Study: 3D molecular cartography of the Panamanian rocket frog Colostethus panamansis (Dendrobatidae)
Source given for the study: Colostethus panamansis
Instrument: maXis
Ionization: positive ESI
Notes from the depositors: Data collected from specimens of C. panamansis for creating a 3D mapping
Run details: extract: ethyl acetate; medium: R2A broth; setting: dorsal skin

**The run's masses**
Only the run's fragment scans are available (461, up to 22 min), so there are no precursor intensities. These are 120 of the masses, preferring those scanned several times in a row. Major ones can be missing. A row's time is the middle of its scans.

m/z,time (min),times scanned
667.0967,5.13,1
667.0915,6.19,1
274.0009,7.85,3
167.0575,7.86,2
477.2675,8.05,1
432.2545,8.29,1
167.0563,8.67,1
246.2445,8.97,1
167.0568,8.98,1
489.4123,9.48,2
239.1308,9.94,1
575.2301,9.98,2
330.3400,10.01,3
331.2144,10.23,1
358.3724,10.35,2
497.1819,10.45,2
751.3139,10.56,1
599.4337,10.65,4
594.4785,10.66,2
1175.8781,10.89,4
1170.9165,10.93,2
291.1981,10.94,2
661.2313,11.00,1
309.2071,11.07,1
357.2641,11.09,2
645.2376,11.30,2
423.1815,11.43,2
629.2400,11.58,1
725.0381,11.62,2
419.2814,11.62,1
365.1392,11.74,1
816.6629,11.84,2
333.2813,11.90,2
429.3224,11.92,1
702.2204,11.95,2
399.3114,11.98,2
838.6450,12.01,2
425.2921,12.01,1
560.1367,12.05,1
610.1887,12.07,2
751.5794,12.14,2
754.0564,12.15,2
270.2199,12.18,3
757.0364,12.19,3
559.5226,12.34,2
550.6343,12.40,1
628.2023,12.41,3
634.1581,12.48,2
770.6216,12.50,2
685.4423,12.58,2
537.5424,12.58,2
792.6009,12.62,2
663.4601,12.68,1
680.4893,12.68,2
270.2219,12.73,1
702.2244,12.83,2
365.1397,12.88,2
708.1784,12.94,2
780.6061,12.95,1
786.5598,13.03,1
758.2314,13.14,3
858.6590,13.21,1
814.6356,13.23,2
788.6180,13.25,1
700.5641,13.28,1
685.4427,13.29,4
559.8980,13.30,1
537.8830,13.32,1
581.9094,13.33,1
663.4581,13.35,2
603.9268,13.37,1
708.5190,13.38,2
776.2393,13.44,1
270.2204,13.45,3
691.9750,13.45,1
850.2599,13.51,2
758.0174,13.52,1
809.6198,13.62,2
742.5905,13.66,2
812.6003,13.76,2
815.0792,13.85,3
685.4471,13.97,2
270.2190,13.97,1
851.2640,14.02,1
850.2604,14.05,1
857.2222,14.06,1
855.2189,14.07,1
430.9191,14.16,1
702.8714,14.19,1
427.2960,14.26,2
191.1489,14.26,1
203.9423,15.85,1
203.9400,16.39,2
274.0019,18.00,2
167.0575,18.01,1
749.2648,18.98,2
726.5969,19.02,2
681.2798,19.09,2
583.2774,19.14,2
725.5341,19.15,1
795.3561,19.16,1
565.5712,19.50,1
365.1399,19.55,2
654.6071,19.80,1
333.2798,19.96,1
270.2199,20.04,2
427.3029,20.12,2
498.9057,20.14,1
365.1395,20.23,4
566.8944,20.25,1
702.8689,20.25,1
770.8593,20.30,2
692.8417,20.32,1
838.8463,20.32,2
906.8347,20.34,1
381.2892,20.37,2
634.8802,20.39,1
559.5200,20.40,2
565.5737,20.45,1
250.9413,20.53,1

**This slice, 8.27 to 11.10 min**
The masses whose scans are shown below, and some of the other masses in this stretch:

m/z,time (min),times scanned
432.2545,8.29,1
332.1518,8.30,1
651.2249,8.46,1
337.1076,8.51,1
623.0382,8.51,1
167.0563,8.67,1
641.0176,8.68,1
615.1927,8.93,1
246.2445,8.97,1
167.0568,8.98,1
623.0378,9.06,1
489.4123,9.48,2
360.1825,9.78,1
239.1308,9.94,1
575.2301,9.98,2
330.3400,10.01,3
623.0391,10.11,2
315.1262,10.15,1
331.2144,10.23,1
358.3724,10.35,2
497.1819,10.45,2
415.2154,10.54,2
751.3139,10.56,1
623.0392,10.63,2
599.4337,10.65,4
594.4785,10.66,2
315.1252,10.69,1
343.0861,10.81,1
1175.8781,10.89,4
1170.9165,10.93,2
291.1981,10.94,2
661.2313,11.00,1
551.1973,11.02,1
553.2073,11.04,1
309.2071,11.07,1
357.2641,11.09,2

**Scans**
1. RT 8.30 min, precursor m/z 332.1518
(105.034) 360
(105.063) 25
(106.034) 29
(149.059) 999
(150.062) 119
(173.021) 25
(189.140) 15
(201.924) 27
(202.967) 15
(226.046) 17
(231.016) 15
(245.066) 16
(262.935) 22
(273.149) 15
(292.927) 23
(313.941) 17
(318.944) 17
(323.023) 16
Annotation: Tentative composition C18H22NO5+. Another ion of the same compound would help confirm this. Estimated probability 0.78.

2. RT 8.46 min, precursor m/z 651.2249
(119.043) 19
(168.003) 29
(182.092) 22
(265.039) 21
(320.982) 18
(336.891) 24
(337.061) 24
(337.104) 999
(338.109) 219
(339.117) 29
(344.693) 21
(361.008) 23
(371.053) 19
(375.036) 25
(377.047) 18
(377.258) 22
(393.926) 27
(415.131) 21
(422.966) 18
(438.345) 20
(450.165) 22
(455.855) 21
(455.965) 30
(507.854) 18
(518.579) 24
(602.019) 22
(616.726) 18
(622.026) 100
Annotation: Tentative composition C36H36NaO10+. Estimated probability 0.59.

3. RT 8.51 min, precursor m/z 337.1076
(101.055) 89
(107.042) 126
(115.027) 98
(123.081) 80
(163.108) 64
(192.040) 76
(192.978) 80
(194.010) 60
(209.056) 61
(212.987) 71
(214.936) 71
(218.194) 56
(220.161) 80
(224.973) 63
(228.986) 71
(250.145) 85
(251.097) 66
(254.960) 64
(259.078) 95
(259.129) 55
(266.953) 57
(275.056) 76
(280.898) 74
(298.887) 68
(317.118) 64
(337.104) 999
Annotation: The ion is C18H18NaO5+. Another ion of the same compound would help confirm this.

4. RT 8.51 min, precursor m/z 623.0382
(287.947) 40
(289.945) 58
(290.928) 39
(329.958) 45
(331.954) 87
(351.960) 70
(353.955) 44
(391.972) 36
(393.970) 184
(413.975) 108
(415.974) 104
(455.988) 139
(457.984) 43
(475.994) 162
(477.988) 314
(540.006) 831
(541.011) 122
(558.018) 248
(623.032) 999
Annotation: Reads as inorganic or metal-containing ion. This scan alone may not settle the call. Estimated probability 0.61.

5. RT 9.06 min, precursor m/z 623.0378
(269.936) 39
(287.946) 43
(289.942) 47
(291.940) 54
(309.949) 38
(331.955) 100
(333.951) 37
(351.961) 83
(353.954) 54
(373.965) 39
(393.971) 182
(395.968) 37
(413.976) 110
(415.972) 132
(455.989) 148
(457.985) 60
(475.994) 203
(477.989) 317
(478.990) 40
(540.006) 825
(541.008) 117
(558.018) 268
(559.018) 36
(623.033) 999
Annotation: Reads as inorganic or metal-containing ion. This scan alone may not settle the call. Estimated probability 0.71.

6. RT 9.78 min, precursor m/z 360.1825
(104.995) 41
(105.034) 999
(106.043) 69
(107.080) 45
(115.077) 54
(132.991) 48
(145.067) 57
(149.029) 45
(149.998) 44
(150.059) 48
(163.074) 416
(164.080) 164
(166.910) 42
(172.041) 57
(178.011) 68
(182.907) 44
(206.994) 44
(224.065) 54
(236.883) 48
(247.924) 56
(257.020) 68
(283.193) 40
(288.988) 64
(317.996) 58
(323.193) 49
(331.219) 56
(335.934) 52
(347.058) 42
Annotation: Tentative composition C20H26NO5+. Estimated probability 0.59.

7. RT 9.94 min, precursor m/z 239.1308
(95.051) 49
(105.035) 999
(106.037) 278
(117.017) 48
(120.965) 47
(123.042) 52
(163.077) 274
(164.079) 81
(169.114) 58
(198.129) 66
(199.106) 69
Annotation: Likely formula C13H18O4 ([M+H]+, ion C13H19O4+). This scan alone may not settle the call. Estimated probability 0.80.
Candidates for C13H18O4 [M+H]+, with the chance of each: 1-(2-hydroxypropoxy)propan-2-yl benzoate, CC(O)COCC(C)OC(=O)c1ccccc1 0.09; 3-(3-hydroxypropoxy)propyl benzoate, O=C(OCCCOCCCO)c1ccccc1 0.07; 2-(2-hydroxypropoxy)propyl benzoate, CC(O)COC(C)COC(=O)c1ccccc1 0.05; 1-(1-hydroxypropan-2-yloxy)propan-2-yl benzoate, CC(CO)OCC(C)OC(=O)c1ccccc1 0.04; 2-(1-hydroxypropan-2-yloxy)propyl benzoate, CC(CO)OC(C)COC(=O)c1ccccc1 0.03; other 0.72

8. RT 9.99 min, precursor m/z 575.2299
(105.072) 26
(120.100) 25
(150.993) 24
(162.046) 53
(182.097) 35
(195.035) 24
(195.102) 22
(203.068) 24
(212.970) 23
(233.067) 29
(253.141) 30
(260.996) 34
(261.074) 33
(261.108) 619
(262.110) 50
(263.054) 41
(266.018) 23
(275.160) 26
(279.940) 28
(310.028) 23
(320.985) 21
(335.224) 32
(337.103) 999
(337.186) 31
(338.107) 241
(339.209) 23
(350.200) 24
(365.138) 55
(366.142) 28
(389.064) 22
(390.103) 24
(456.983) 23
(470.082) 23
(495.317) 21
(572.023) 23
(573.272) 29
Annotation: Tentative composition C31H36NaO9+. Estimated probability 0.60.

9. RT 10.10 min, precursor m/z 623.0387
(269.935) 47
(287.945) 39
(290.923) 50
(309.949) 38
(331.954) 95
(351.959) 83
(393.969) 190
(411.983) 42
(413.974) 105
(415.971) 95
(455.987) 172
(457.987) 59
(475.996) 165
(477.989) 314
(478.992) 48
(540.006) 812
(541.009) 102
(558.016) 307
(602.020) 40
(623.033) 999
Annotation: Reads as inorganic or metal-containing ion. This scan alone may not settle the call. Estimated probability 0.71.

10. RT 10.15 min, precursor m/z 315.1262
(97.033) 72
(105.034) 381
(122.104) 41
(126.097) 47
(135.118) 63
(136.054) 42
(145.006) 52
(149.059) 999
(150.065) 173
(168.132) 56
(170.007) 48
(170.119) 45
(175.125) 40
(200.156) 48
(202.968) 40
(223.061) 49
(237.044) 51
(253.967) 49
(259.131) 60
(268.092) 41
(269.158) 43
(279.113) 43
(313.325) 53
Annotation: Fragments: 149.059 C9H9O2+, 135.118 C10H15+, 105.034 C7H5O+. [M+H]+ of C18H18O5; probably Diethylene glycol dibenzoate, O=C(OCCOCCOC(=O)c1ccccc1)c1ccccc1 or a near isomer. Estimated probability 0.85.
Candidates for C18H18O5 [M+H]+, with the chance of each: Diethylene glycol dibenzoate, O=C(OCCOCCOC(=O)c1ccccc1)c1ccccc1 0.42; other 0.58

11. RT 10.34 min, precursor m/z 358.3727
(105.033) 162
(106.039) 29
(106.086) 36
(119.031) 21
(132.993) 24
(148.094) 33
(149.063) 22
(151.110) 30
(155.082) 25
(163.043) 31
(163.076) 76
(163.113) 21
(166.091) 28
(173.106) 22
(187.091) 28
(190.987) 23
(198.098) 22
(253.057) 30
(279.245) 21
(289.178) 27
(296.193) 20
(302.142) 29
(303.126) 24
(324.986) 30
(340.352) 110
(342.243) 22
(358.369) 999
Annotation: Tentative composition C22H48NO2+. This scan alone may not settle the call.

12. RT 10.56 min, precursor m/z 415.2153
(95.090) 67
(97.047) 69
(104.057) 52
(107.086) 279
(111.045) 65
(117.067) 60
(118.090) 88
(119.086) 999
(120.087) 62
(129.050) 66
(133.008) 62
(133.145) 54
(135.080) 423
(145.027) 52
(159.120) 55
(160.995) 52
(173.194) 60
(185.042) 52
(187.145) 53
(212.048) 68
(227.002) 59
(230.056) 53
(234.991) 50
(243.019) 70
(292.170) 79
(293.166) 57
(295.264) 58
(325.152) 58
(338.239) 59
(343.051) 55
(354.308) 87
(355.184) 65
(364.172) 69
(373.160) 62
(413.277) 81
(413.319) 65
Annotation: Tentative composition C24H31O6+. Estimated probability 0.66.

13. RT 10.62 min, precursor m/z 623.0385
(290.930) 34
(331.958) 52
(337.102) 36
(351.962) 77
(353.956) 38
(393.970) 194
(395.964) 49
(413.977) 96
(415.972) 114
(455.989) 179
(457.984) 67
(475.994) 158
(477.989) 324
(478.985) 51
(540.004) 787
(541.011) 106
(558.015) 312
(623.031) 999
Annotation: Reads as inorganic or metal-containing ion. This scan alone may not settle the call. Estimated probability 0.69.

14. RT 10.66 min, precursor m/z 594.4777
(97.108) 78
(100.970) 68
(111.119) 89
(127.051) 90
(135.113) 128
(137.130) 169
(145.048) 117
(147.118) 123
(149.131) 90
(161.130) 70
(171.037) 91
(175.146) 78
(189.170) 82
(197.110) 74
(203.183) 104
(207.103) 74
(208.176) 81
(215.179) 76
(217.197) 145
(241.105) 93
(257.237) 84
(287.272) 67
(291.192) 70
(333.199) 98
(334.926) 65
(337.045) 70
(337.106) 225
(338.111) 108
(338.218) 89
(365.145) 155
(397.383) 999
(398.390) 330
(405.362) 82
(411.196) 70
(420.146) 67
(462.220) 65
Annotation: [M+NH4]+ of C35H60O6; probably Daucosterol, CCC(CCC(C)C1CCC2C3CC=C4CC(OC5OC(CO)C(O)C(O)C5O)CCC4(C)C3CCC12C)C(C)C or a near isomer. Estimated probability 0.75.
Candidates for C35H60O6 [M+NH4]+, with the chance of each: Daucosterol, CCC(CCC(C)C1CCC2C3CC=C4CC(OC5OC(CO)C(O)C(O)C5O)CCC4(C)C3CCC12C)C(C)C 0.26; CCC(CCC(C)C1CCC2C3CC=C4C(OC5OC(CO)C(O)C(O)C5O)CCCC4(C)C3CCC12C)C(C)C 0.04; other 0.70

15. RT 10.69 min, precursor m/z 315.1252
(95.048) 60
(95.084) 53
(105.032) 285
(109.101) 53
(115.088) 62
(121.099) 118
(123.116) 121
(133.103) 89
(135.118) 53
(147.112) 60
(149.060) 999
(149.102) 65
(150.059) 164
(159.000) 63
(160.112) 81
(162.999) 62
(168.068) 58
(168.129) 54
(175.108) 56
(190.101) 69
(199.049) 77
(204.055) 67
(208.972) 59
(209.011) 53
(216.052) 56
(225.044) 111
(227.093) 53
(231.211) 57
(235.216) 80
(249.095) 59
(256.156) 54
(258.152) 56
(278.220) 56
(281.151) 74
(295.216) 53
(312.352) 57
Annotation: Likely Diethylene glycol dibenzoate, O=C(OCCOCCOC(=O)c1ccccc1)c1ccccc1 (C18H18O5, [M+H]+). This scan alone may not settle the call. Estimated probability 0.74.
Candidates for C18H18O5 [M+H]+, with the chance of each: Diethylene glycol dibenzoate, O=C(OCCOCCOC(=O)c1ccccc1)c1ccccc1 0.74; other 0.26

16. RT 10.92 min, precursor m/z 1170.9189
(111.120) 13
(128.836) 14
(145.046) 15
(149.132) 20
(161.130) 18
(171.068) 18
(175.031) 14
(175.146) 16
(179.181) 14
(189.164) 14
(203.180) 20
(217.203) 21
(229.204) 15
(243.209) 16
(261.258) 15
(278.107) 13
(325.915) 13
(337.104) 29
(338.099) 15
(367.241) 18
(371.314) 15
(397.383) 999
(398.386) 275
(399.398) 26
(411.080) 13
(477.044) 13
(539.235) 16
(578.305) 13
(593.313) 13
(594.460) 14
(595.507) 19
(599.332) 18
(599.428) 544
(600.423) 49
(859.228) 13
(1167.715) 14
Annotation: Tentative composition C70H124NO12+. Another ion of the same compound would help confirm this. Estimated probability 0.80.

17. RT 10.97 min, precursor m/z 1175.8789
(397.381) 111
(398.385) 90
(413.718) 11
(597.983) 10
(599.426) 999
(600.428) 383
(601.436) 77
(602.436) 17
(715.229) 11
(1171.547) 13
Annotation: Tentative composition C70H120NaO12+. Much of the strong signal is not assigned to this ion.

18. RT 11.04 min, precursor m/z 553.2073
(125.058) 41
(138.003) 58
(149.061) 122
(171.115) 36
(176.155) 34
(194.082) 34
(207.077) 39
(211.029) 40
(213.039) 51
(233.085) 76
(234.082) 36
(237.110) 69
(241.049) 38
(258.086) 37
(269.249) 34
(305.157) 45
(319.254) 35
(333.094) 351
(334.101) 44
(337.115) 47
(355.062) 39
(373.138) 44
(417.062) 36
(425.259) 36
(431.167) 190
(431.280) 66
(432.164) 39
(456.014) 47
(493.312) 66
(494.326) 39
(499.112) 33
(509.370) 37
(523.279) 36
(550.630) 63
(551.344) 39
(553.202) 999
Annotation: Tentative composition C28H34NaO10+. This scan alone may not settle the call. Estimated probability 0.72.

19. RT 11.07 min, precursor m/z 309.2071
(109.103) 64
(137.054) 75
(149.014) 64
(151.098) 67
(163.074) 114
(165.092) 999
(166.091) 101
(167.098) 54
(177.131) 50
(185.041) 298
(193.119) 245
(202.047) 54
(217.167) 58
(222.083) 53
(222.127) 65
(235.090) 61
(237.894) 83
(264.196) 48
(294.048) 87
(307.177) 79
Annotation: Likely formula C18H28O4 ([M+H]+, ion C18H29O4+). This scan alone may not settle the call. Estimated probability 0.74.

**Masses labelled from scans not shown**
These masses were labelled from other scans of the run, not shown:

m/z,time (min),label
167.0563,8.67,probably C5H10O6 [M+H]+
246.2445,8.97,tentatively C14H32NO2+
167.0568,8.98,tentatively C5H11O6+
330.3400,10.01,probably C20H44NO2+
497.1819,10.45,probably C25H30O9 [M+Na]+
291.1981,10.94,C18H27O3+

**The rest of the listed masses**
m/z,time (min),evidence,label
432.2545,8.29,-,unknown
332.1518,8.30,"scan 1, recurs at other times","tentatively C18H22NO5+ (perhaps background, or a peak's tail)"
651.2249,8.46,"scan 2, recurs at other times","tentatively C36H36NaO10+ (perhaps background, or a peak's tail)"
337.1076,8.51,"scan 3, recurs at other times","probably C18H18NaO5+ (perhaps background, or a peak's tail)"
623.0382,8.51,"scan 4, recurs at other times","probably an inorganic or metal-containing ion (perhaps background, or a peak's tail)"
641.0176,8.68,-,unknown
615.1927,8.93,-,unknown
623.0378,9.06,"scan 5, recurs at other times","probably an inorganic or metal-containing ion (perhaps background, or a peak's tail)"
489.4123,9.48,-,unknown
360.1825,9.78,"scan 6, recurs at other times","tentatively C20H26NO5+ (perhaps background, or a peak's tail)"
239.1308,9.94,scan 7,probably C13H18O4 [M+H]+
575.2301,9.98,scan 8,tentatively C31H36NaO9+
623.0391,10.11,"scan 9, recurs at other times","probably an inorganic or metal-containing ion (perhaps background, or a peak's tail)"
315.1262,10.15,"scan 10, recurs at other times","likely Diethylene glycol dibenzoate or an isomer, C18H18O5 [M+H]+, usually a lab contaminant (perhaps background, or a peak's tail)"
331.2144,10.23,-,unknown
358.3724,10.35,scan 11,tentatively C22H48NO2+
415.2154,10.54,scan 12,tentatively C24H31O6+
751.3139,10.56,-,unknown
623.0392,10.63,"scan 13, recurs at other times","probably an inorganic or metal-containing ion (perhaps background, or a peak's tail)"
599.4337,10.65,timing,probably [M+Na]+ of the molecule that gives 594.4785 (likely Daucosterol or an isomer)
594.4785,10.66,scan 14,"likely Daucosterol or an isomer, C35H60O6 [M+NH4]+"
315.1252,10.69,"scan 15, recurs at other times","likely Diethylene glycol dibenzoate, C18H18O5 [M+H]+, usually a lab contaminant (perhaps background, or a peak's tail)"
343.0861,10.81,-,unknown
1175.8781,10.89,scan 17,tentatively C70H120NaO12+ (the spectrum may be mixed)
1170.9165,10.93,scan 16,tentatively C70H124NO12+
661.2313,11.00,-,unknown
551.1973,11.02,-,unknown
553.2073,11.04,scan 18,tentatively C28H34NaO10+
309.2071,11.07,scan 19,probably C18H28O4 [M+H]+
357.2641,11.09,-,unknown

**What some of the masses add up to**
- At 10.66 min, 2 masses probably come from one molecule, likely Daucosterol or an isomer (C35H60O6): 594.4785 [M+NH4]+ and 599.4337 [M+Na]+.